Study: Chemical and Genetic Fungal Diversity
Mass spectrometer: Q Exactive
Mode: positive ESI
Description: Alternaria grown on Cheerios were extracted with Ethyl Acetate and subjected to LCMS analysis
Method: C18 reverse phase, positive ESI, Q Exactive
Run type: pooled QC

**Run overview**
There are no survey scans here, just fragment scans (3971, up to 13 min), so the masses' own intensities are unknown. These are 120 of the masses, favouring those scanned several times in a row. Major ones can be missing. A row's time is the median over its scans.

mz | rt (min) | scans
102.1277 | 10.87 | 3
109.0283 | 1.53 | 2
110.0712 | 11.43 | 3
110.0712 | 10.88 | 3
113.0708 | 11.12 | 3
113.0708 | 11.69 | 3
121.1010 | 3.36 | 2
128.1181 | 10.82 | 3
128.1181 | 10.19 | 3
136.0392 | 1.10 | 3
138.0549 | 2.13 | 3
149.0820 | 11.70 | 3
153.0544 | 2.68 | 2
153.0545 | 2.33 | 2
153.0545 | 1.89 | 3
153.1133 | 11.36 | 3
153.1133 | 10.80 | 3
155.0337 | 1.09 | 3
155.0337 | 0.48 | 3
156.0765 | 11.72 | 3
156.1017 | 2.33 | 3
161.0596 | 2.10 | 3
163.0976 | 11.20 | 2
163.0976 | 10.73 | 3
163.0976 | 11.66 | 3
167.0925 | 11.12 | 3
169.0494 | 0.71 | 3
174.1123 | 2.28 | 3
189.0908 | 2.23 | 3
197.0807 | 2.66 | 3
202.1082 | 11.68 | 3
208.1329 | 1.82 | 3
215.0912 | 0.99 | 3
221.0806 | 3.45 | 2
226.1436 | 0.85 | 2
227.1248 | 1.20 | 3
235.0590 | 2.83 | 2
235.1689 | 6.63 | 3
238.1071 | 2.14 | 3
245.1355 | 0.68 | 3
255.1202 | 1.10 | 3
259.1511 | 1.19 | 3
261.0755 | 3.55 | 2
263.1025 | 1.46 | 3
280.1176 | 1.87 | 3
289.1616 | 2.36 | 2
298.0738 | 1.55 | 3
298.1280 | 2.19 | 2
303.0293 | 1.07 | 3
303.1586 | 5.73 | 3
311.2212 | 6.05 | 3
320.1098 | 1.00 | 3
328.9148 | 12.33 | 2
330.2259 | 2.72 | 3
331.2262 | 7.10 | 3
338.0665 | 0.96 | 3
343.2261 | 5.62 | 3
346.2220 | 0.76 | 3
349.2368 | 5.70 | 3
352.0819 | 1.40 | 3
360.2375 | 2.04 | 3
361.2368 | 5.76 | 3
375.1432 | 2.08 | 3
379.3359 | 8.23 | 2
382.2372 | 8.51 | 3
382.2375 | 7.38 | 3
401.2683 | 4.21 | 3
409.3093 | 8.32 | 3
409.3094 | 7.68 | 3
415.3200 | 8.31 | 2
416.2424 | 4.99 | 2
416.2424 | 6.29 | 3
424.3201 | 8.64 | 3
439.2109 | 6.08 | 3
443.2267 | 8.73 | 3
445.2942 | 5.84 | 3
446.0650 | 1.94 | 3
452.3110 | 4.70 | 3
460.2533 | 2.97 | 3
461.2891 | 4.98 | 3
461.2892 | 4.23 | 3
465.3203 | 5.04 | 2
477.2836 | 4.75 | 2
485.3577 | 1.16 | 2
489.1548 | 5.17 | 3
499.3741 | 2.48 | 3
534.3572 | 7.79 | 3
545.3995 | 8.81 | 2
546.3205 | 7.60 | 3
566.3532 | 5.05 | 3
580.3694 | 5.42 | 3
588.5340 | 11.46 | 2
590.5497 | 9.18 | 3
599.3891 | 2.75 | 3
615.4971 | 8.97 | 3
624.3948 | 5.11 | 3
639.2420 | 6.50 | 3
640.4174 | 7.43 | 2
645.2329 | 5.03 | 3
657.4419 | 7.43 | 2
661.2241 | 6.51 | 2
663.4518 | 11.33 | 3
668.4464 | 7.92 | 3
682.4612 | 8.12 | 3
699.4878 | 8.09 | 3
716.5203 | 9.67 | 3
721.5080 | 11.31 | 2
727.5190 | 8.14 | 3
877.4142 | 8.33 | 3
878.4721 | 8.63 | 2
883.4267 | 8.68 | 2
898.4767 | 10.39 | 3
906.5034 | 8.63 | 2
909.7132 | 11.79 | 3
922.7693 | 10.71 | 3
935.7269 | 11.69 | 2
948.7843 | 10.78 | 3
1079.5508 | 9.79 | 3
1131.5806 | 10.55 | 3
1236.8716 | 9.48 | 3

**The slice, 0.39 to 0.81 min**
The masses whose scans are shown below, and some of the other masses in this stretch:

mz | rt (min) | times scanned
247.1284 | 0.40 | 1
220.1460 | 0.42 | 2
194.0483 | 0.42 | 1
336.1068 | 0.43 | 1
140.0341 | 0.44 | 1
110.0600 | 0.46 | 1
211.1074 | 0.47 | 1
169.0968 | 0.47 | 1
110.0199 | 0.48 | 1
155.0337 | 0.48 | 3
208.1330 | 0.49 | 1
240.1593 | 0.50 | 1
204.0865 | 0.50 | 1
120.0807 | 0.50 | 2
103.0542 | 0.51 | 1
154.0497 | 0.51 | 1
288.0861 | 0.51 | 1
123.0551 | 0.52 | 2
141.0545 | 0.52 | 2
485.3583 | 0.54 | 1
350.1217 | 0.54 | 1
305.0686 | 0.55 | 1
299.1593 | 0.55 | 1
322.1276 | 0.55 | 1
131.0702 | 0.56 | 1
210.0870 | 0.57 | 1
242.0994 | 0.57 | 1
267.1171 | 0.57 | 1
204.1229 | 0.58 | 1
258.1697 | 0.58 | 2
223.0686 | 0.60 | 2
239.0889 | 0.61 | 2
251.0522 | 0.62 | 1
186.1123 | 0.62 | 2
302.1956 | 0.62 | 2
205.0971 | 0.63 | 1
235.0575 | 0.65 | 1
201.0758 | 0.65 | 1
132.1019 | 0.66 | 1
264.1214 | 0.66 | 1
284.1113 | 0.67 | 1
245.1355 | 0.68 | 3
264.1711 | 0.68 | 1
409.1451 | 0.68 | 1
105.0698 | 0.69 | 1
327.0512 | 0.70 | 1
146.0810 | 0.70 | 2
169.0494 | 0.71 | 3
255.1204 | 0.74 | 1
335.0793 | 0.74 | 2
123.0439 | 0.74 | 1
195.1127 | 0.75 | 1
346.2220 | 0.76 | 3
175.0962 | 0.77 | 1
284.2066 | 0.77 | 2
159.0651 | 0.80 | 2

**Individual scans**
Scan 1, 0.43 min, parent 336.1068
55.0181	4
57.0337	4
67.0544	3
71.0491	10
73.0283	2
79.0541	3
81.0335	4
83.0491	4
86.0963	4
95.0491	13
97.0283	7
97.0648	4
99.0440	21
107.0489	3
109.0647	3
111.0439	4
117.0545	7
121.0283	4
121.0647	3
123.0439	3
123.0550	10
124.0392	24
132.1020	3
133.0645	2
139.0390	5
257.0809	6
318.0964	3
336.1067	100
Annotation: The ion is C16H18NO7+. (p = 0.93).
Peaks: 55.0181: C3H3O+ | 57.0337: C3H5O+ | 67.0544: C5H7+ | 71.0491: C4H7O+ | 73.0283: C3H5O2+ | 79.0541: C6H7+ | 81.0335: C5H5O+ | 83.0491: C5H7O+ | 86.0963: C5H12N+ | 95.0491: C6H7O+ | 97.0283: C5H5O2+ | 97.0648: C6H9O+ | 99.0440: C5H7O2+ | 107.0489: C7H7O+ | 109.0647: C7H9O+ | 111.0439: C6H7O2+ | 117.0545: C5H9O3+ | 121.0283: C7H5O2+ | 121.0647: C8H9O+ | 123.0439: C7H7O2+ | 124.0392: C6H6NO2+ | 133.0645: C9H9O+ | 139.0390: C7H7O3+ | 257.0809: C15H13O4+ | 318.0964: C16H16NO6+ | 336.1067: precursor

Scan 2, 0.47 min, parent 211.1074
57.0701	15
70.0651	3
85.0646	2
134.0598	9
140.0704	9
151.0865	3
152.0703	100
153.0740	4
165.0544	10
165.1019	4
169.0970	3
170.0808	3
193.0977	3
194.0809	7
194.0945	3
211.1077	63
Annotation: The ion is C10H15N2O3+. (p = 1.00).
Structure candidates for C10H14N2O3 [M+H]+, most likely first: CC(=O)NCc1c(CO)cnc(C)c1O (0.14) | CC(=O)NCc1c(O)c(=O)cc(C)n1C (0.05) | other (0.81)
Peaks: 57.0701: C4H9+ | 134.0598: C8H8NO+ | 140.0704: C7H10NO2+ | 152.0703: C8H10NO2+ | 165.0544: C9H9O3+ | 194.0809: C10H12NO3+ | 211.1077: precursor

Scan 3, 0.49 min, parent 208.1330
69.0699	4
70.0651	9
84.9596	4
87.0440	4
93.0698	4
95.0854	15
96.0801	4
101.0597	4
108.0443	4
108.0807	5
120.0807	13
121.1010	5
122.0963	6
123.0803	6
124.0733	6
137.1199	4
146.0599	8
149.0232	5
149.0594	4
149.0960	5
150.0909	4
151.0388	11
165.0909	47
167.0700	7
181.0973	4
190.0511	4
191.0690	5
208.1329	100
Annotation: The ion is C12H18NO2+. (p = 0.97).
Peaks: 69.0699: C5H9+ | 70.0651: C4H8N+ | 87.0440: C4H7O2+ | 93.0698: C7H9+ | 95.0854: C7H11+ | 96.0801: C6H10N+ | 101.0597: C5H9O2+ | 108.0443: C6H6NO+ | 108.0807: C7H10N+ | 120.0807: C8H10N+ | 121.1010: C9H13+ | 122.0963: C8H12N+ | 123.0803: C8H11O+ | 146.0599: C9H8NO+ | 149.0594: C9H9O2+ | 149.0960: C10H13O+ | 150.0909: C9H12NO+ | 165.0909: C10H13O2+ | 208.1329: precursor

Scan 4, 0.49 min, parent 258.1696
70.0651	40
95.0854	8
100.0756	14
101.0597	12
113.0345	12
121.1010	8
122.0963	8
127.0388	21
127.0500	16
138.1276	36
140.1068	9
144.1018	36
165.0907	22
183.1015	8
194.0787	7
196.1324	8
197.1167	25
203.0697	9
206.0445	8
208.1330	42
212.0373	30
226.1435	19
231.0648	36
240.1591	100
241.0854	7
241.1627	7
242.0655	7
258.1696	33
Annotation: The ion is C13H24NO4+. (p = 0.95).
Peaks: 70.0651: C4H8N+ | 95.0854: C7H11+ | 100.0756: C5H10NO+ | 101.0597: C5H9O2+ | 121.1010: C9H13+ | 122.0963: C8H12N+ | 127.0388: C6H7O3+ | 138.1276: C9H16N+ | 140.1068: C8H14NO+ | 144.1018: C7H14NO2+ | 165.0907: C10H13O2+ | 183.1015: C10H15O3+ | 196.1324: C11H18NO2+ | 197.1167: C11H17O3+ | 208.1330: C12H18NO2+ | 226.1435: C12H20NO3+ | 240.1591: C13H22NO3+ | 258.1696: precursor

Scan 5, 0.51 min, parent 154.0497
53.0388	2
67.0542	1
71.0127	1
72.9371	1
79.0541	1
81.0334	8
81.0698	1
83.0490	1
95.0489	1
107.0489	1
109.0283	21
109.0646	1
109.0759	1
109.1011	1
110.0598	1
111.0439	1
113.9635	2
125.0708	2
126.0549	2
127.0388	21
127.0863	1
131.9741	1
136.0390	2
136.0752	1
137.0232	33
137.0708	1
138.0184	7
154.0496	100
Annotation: The ion is C7H8NO3+. (p = 1.00).
Peaks: 53.0388: C4H5+ | 67.0542: C5H7+ | 81.0334: C5H5O+ | 109.0283: C6H5O2+ | 126.0549: C6H8NO2+ | 127.0388: C6H7O3+ | 136.0390: C7H6NO2+ | 137.0232: C7H5O3+ | 138.0184: C6H4NO3+ | 154.0496: precursor

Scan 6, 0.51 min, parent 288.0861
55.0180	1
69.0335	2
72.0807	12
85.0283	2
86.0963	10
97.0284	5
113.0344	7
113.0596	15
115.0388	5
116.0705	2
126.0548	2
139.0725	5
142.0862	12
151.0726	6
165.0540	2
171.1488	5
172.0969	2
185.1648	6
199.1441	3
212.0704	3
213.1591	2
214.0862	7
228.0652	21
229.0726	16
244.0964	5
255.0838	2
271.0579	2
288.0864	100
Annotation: Ion C15H14NO5+, likely [M+H]+ of C15H13NO5; structure open. (p = 0.77).
Peaks: 55.0180: C3H3O+ | 69.0335: C4H5O+ | 85.0283: C4H5O2+ | 97.0284: C5H5O2+ | 113.0596: C6H9O2+ | 115.0388: C5H7O3+ | 126.0548: C6H8NO2+ | 165.0540: C9H9O3+ | 212.0704: C13H10NO2+ | 214.0862: C13H12NO2+ | 228.0652: C13H10NO3+ | 229.0726: C13H11NO3+• | 244.0964: C14H14NO3+ | 288.0864: precursor

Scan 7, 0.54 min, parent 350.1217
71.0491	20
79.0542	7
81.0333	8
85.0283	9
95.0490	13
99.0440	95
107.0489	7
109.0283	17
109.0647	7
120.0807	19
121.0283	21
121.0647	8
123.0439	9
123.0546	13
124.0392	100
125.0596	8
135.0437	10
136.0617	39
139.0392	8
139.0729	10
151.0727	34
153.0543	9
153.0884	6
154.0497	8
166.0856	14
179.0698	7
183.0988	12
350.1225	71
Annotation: The ion is C17H20NO7+. (p = 0.98).
Peaks: 71.0491: C4H7O+ | 79.0542: C6H7+ | 81.0333: C5H5O+ | 85.0283: C4H5O2+ | 95.0490: C6H7O+ | 99.0440: C5H7O2+ | 107.0489: C7H7O+ | 109.0283: C6H5O2+ | 109.0647: C7H9O+ | 120.0807: C8H10N+ | 121.0283: C7H5O2+ | 121.0647: C8H9O+ | 123.0439: C7H7O2+ | 124.0392: C6H6NO2+ | 125.0596: C7H9O2+ | 135.0437: C8H7O2+ | 139.0392: C7H7O3+ | 153.0543: C8H9O3+ | 154.0497: C7H8NO3+ | 166.0856: C9H12NO2+ | 179.0698: C10H11O3+ | 350.1225: precursor

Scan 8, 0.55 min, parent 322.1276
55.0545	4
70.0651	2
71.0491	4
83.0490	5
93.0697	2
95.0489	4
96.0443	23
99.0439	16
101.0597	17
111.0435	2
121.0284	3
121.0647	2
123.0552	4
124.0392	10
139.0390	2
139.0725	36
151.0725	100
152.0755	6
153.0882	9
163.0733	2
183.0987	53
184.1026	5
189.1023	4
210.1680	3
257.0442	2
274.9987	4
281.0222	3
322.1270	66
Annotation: Fragments with one fitting formula: 124.0392 C6H6NO2+, 101.0597 C5H9O2+, 99.0439 C5H7O2+, 96.0443 C5H6NO+, 83.0490 C5H7O+.

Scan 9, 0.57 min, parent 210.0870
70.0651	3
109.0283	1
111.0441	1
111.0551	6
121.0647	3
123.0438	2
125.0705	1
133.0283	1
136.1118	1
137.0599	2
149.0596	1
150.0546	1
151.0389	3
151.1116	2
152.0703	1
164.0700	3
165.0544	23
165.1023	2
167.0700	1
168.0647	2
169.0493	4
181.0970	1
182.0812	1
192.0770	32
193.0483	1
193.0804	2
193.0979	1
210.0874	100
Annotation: The ion is C9H12N3O3+. (p = 0.99).
Peaks: 70.0651: C4H8N+ | 111.0551: C5H7N2O+ | 121.0647: C8H9O+ | 123.0438: C7H7O2+ | 137.0599: C8H9O2+ | 151.0389: C8H7O3+ | 168.0647: C8H10NO3+ | 192.0770: C9H10N3O2+ | 210.0874: precursor

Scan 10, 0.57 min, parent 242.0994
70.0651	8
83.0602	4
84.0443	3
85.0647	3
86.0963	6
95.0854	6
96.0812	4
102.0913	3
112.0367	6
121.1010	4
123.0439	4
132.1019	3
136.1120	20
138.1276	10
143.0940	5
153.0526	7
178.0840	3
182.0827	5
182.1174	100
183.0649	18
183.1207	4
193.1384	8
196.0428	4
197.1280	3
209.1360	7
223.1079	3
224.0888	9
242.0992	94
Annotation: Ion formula probably C9H17NNaO5+. This scan alone may not settle the call.

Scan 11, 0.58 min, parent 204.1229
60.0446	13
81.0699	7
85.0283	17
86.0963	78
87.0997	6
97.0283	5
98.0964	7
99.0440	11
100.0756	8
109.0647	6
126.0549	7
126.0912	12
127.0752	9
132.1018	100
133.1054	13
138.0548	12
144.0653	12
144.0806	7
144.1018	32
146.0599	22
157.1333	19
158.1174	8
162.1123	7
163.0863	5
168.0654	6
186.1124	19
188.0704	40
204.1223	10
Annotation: The ion is C9H18NO4+. (p = 1.00). Class: Carboxylic acids and derivatives.
Peaks: 60.0446: C2H6NO+ | 81.0699: C6H9+ | 85.0283: C4H5O2+ | 86.0963: C5H12N+ | 97.0283: C5H5O2+ | 98.0964: C6H12N+ | 99.0440: C5H7O2+ | 100.0756: C5H10NO+ | 109.0647: C7H9O+ | 126.0549: C6H8NO2+ | 126.0912: C7H12NO+ | 127.0752: C7H11O2+ | 132.1018: C6H14NO2+ | 138.0548: C7H8NO2+ | 144.0653: C6H10NO3+ | 144.1018: C7H14NO2+ | 158.1174: C8H16NO2+ | 162.1123: C7H16NO3+ | 186.1124: C9H16NO3+ | 204.1223: precursor

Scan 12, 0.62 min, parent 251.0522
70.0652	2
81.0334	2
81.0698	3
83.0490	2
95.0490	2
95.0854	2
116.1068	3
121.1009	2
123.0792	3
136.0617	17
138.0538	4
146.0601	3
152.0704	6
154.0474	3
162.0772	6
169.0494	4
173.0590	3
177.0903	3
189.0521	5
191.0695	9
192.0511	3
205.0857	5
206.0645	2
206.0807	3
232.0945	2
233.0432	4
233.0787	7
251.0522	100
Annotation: Fragments with one fitting formula: 169.0494 C8H9O4+, 136.0617 C5H6N5+, 95.0854 C7H11+, 95.0490 C6H7O+, 83.0490 C5H7O+, 81.0698 C6H9+, 81.0334 C5H5O+, 70.0652 C4H8N+.

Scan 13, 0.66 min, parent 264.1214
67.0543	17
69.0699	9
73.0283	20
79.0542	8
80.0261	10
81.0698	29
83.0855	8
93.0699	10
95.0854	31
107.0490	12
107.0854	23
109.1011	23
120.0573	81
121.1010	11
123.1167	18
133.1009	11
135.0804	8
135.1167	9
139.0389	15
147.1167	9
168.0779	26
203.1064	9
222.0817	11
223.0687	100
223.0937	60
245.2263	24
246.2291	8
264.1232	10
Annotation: Ion formula probably C14H18NO4+. This scan alone may not settle the call. (p = 0.61).
Peaks: 67.0543: C5H7+ | 69.0699: C5H9+ | 73.0283: C3H5O2+ | 79.0542: C6H7+ | 81.0698: C6H9+ | 83.0855: C6H11+ | 93.0699: C7H9+ | 95.0854: C7H11+ | 107.0490: C7H7O+ | 107.0854: C8H11+ | 109.1011: C8H13+ | 120.0573: C8H8O+• | 121.1010: C9H13+ | 123.1167: C9H15+ | 133.1009: C10H13+ | 135.0804: C9H11O+ | 135.1167: C10H15+ | 139.0389: C7H7O3+ | 147.1167: C11H15+ | 168.0779: C9H12O3+• | 203.1064: C13H15O2+ | 264.1232: precursor

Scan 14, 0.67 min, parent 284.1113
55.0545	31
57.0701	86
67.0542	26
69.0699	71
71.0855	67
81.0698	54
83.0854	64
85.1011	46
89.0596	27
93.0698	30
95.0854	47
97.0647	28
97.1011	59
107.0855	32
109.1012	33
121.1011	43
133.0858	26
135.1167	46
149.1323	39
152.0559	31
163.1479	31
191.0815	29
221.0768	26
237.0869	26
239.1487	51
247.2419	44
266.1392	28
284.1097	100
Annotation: Fragments with one fitting formula: 133.0858 C6H13O3+, 121.1011 C9H13+, 109.1012 C8H13+, 107.0855 C8H11+, 97.1011 C7H13+, 97.0647 C6H9O+, 95.0854 C7H11+, 93.0698 C7H9+, 89.0596 C4H9O2+, 85.1011 C6H13+, 83.0854 C6H11+, 81.0698 C6H9+, 71.0855 C5H11+, 69.0699 C5H9+, 67.0542 C5H7+, 57.0701 C4H9+, 55.0545 C4H7+.

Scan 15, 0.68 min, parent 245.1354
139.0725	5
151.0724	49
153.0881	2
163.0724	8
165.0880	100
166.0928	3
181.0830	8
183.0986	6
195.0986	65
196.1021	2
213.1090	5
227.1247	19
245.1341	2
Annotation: Ion C8H17N6O3+, likely [M+H]+ of C8H16N6O3; structure open. (p = 0.70).
Peaks: 163.0724: C6H7N6+ | 165.0880: C6H9N6+ | 181.0830: C6H9N6O+ | 183.0986: C6H11N6O+ | 195.0986: C7H11N6O+ | 213.1090: C7H13N6O2+ | 227.1247: C8H15N6O2+ | 245.1341: precursor

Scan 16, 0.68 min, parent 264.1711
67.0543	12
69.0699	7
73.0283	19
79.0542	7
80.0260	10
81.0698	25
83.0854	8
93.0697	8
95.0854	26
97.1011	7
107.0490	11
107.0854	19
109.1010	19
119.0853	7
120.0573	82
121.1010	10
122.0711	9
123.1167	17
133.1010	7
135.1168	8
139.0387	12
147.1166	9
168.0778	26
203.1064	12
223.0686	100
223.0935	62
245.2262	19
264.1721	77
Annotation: Fragments with one fitting formula: 147.1166 C11H15+, 135.1168 C10H15+, 133.1010 C10H13+, 123.1167 C9H15+, 122.0711 C6H8N3+, 121.1010 C9H13+, 119.0853 C9H11+, 109.1010 C8H13+, 107.0854 C8H11+, 107.0490 C7H7O+, 97.1011 C7H13+, 95.0854 C7H11+, 93.0697 C7H9+, 83.0854 C6H11+, 81.0698 C6H9+, 79.0542 C6H7+, 73.0283 C3H5O2+, 69.0699 C5H9+, 67.0543 C5H7+.

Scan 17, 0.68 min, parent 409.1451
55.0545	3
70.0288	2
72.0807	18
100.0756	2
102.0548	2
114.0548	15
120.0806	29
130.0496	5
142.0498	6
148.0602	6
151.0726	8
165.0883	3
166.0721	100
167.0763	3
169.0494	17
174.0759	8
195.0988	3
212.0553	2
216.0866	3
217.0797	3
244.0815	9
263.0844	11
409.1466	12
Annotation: Fragments with one fitting formula: 174.0759 C7H12NO4+, 169.0494 C8H9O4+, 166.0721 C6H8N5O+, 148.0602 C5H10NO4+, 142.0498 C6H8NO3+, 130.0496 C5H8NO3+, 120.0806 C8H10N+, 114.0548 C5H8NO2+, 72.0807 C4H10N+. Tentative formulas, best first: C16H29N2O6S2+, score 0.10.

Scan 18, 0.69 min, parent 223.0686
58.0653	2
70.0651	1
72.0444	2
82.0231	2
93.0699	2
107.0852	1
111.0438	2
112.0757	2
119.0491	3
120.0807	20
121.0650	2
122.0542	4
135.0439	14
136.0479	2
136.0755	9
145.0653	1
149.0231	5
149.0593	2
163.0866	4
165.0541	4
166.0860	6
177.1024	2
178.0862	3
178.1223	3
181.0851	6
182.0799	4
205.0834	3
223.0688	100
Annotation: Ion C8H12N2NaO4+, likely [M+Na]+ of C8H12N2O4; structure open. Another ion of the same compound would help confirm this. (p = 0.90).
Peaks: 58.0653: C3H8N+ | 70.0651: C4H8N+ | 72.0444: C3H6NO+ | 93.0699: C7H9+ | 107.0852: C8H11+ | 111.0438: C6H7O2+ | 112.0757: C6H10NO+ | 119.0491: C8H7O+ | 120.0807: C8H10N+ | 121.0650: C8H9O+ | 135.0439: C8H7O2+ | 136.0755: C8H10NO+ | 149.0231: C8H5O3+ | 223.0688: precursor

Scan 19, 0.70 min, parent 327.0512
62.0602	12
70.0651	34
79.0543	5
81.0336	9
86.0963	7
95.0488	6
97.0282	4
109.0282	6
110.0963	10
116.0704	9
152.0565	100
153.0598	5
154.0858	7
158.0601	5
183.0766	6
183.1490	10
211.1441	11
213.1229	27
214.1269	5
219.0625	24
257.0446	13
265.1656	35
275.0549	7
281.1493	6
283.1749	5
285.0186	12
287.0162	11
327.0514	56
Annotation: Fragments with one fitting formula: 116.0704 C5H10NO2+, 110.0963 C7H12N+, 109.0282 C6H5O2+, 95.0488 C6H7O+, 86.0963 C5H12N+, 81.0336 C5H5O+, 70.0651 C4H8N+, 62.0602 C2H8NO+.

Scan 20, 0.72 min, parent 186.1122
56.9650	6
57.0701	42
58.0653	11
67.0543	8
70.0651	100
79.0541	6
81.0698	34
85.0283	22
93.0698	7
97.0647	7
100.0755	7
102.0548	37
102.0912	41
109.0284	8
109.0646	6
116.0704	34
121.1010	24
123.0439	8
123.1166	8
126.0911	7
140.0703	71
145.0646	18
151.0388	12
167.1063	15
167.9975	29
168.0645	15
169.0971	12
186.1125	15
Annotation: Ion C9H16NO3+, likely [M+H]+ of C9H15NO3; structure open. (p = 0.85).
Peaks: 57.0701: C4H9+ | 58.0653: C3H8N+ | 67.0543: C5H7+ | 70.0651: C4H8N+ | 79.0541: C6H7+ | 81.0698: C6H9+ | 85.0283: C4H5O2+ | 93.0698: C7H9+ | 97.0647: C6H9O+ | 100.0755: C5H10NO+ | 102.0548: C4H8NO2+ | 102.0912: C5H12NO+ | 109.0284: C6H5O2+ | 109.0646: C7H9O+ | 116.0704: C5H10NO2+ | 123.0439: C7H7O2+ | 126.0911: C7H12NO+ | 140.0703: C7H10NO2+ | 186.1125: precursor

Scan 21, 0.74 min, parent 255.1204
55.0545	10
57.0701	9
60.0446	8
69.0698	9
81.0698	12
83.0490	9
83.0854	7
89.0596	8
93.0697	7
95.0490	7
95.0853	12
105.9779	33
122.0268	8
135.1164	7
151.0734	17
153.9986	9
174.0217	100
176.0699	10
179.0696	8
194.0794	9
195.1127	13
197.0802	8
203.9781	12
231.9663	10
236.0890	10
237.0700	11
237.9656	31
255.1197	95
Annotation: Ion formula probably C11H20NaO5+. Another ion of the same compound would help confirm this.

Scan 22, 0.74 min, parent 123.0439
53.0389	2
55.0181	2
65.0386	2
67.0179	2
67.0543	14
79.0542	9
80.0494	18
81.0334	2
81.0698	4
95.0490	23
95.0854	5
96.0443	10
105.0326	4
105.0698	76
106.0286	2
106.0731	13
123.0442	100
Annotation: Ion formula probably C7H7O2+.

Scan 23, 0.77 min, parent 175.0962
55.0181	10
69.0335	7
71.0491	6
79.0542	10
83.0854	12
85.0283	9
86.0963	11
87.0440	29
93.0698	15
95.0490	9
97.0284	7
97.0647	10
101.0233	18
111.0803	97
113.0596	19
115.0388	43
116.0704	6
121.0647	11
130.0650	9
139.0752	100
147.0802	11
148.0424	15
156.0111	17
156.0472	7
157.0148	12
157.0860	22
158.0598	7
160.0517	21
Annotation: Losses from the precursor: H2O to 157.0860, 2 H2O to 139.0752, 3 H2O to 121.0647, CH2O2 + H2O to 111.0803. Fragments with one fitting formula: 157.0860 C8H13O3+, 130.0650 C9H8N+, 116.0704 C5H10NO2+, 115.0388 C5H7O3+, 113.0596 C6H9O2+, 111.0803 C7H11O+, 101.0233 C4H5O3+, 97.0647 C6H9O+, 87.0440 C4H7O2+, 85.0283 C4H5O2+, 83.0854 C6H11+, 71.0491 C4H7O+, 69.0335 C4H5O+, 55.0181 C3H3O+.

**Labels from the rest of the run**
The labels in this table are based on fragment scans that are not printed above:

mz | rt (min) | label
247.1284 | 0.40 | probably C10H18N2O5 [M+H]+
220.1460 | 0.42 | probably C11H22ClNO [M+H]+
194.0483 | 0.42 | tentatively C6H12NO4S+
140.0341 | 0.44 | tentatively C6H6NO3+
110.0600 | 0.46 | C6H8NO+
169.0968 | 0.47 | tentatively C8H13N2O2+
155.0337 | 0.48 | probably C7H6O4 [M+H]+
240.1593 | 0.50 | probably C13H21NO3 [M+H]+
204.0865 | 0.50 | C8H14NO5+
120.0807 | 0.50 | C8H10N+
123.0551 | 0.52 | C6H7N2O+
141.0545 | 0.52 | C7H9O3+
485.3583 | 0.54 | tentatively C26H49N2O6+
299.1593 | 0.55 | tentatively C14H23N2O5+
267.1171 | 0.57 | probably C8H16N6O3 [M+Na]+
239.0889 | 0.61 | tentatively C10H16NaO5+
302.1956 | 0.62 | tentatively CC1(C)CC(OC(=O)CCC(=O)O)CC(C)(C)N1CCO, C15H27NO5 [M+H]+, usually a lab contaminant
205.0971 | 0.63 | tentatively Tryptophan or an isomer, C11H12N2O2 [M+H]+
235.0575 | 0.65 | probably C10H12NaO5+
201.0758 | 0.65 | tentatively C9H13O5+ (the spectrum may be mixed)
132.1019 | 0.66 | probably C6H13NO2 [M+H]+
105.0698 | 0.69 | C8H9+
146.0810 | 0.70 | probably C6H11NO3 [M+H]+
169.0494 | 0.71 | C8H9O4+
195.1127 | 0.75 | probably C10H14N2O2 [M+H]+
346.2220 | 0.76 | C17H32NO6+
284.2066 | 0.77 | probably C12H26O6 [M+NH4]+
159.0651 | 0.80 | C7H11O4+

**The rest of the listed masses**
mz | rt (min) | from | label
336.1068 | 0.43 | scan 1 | C16H18NO7+
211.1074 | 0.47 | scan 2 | C10H15N2O3+
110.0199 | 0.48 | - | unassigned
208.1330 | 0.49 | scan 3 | C12H18NO2+
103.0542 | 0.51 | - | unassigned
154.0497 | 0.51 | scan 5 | C7H8NO3+
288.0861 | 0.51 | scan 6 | probably C15H13NO5 [M+H]+
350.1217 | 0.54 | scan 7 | C17H20NO7+
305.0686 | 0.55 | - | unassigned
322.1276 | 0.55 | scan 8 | unassigned
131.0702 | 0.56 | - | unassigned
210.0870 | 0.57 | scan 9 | C9H12N3O3+
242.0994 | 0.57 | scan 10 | tentatively C9H17NNaO5+
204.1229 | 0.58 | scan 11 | C9H18NO4+
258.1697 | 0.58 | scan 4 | C13H24NO4+
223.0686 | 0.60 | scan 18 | probably C8H12N2O4 [M+Na]+
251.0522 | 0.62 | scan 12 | unassigned
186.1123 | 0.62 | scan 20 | probably C9H15NO3 [M+H]+
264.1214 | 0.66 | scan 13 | tentatively C14H18NO4+
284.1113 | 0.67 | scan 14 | unassigned
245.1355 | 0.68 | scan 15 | probably C8H16N6O3 [M+H]+
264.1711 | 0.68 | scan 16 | unassigned
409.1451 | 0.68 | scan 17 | unassigned
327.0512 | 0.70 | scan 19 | unassigned
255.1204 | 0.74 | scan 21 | tentatively C11H20NaO5+
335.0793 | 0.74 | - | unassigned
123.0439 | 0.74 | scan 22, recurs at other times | tentatively C7H7O2+ (perhaps background, or a peak's tail)
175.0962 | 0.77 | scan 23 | unassigned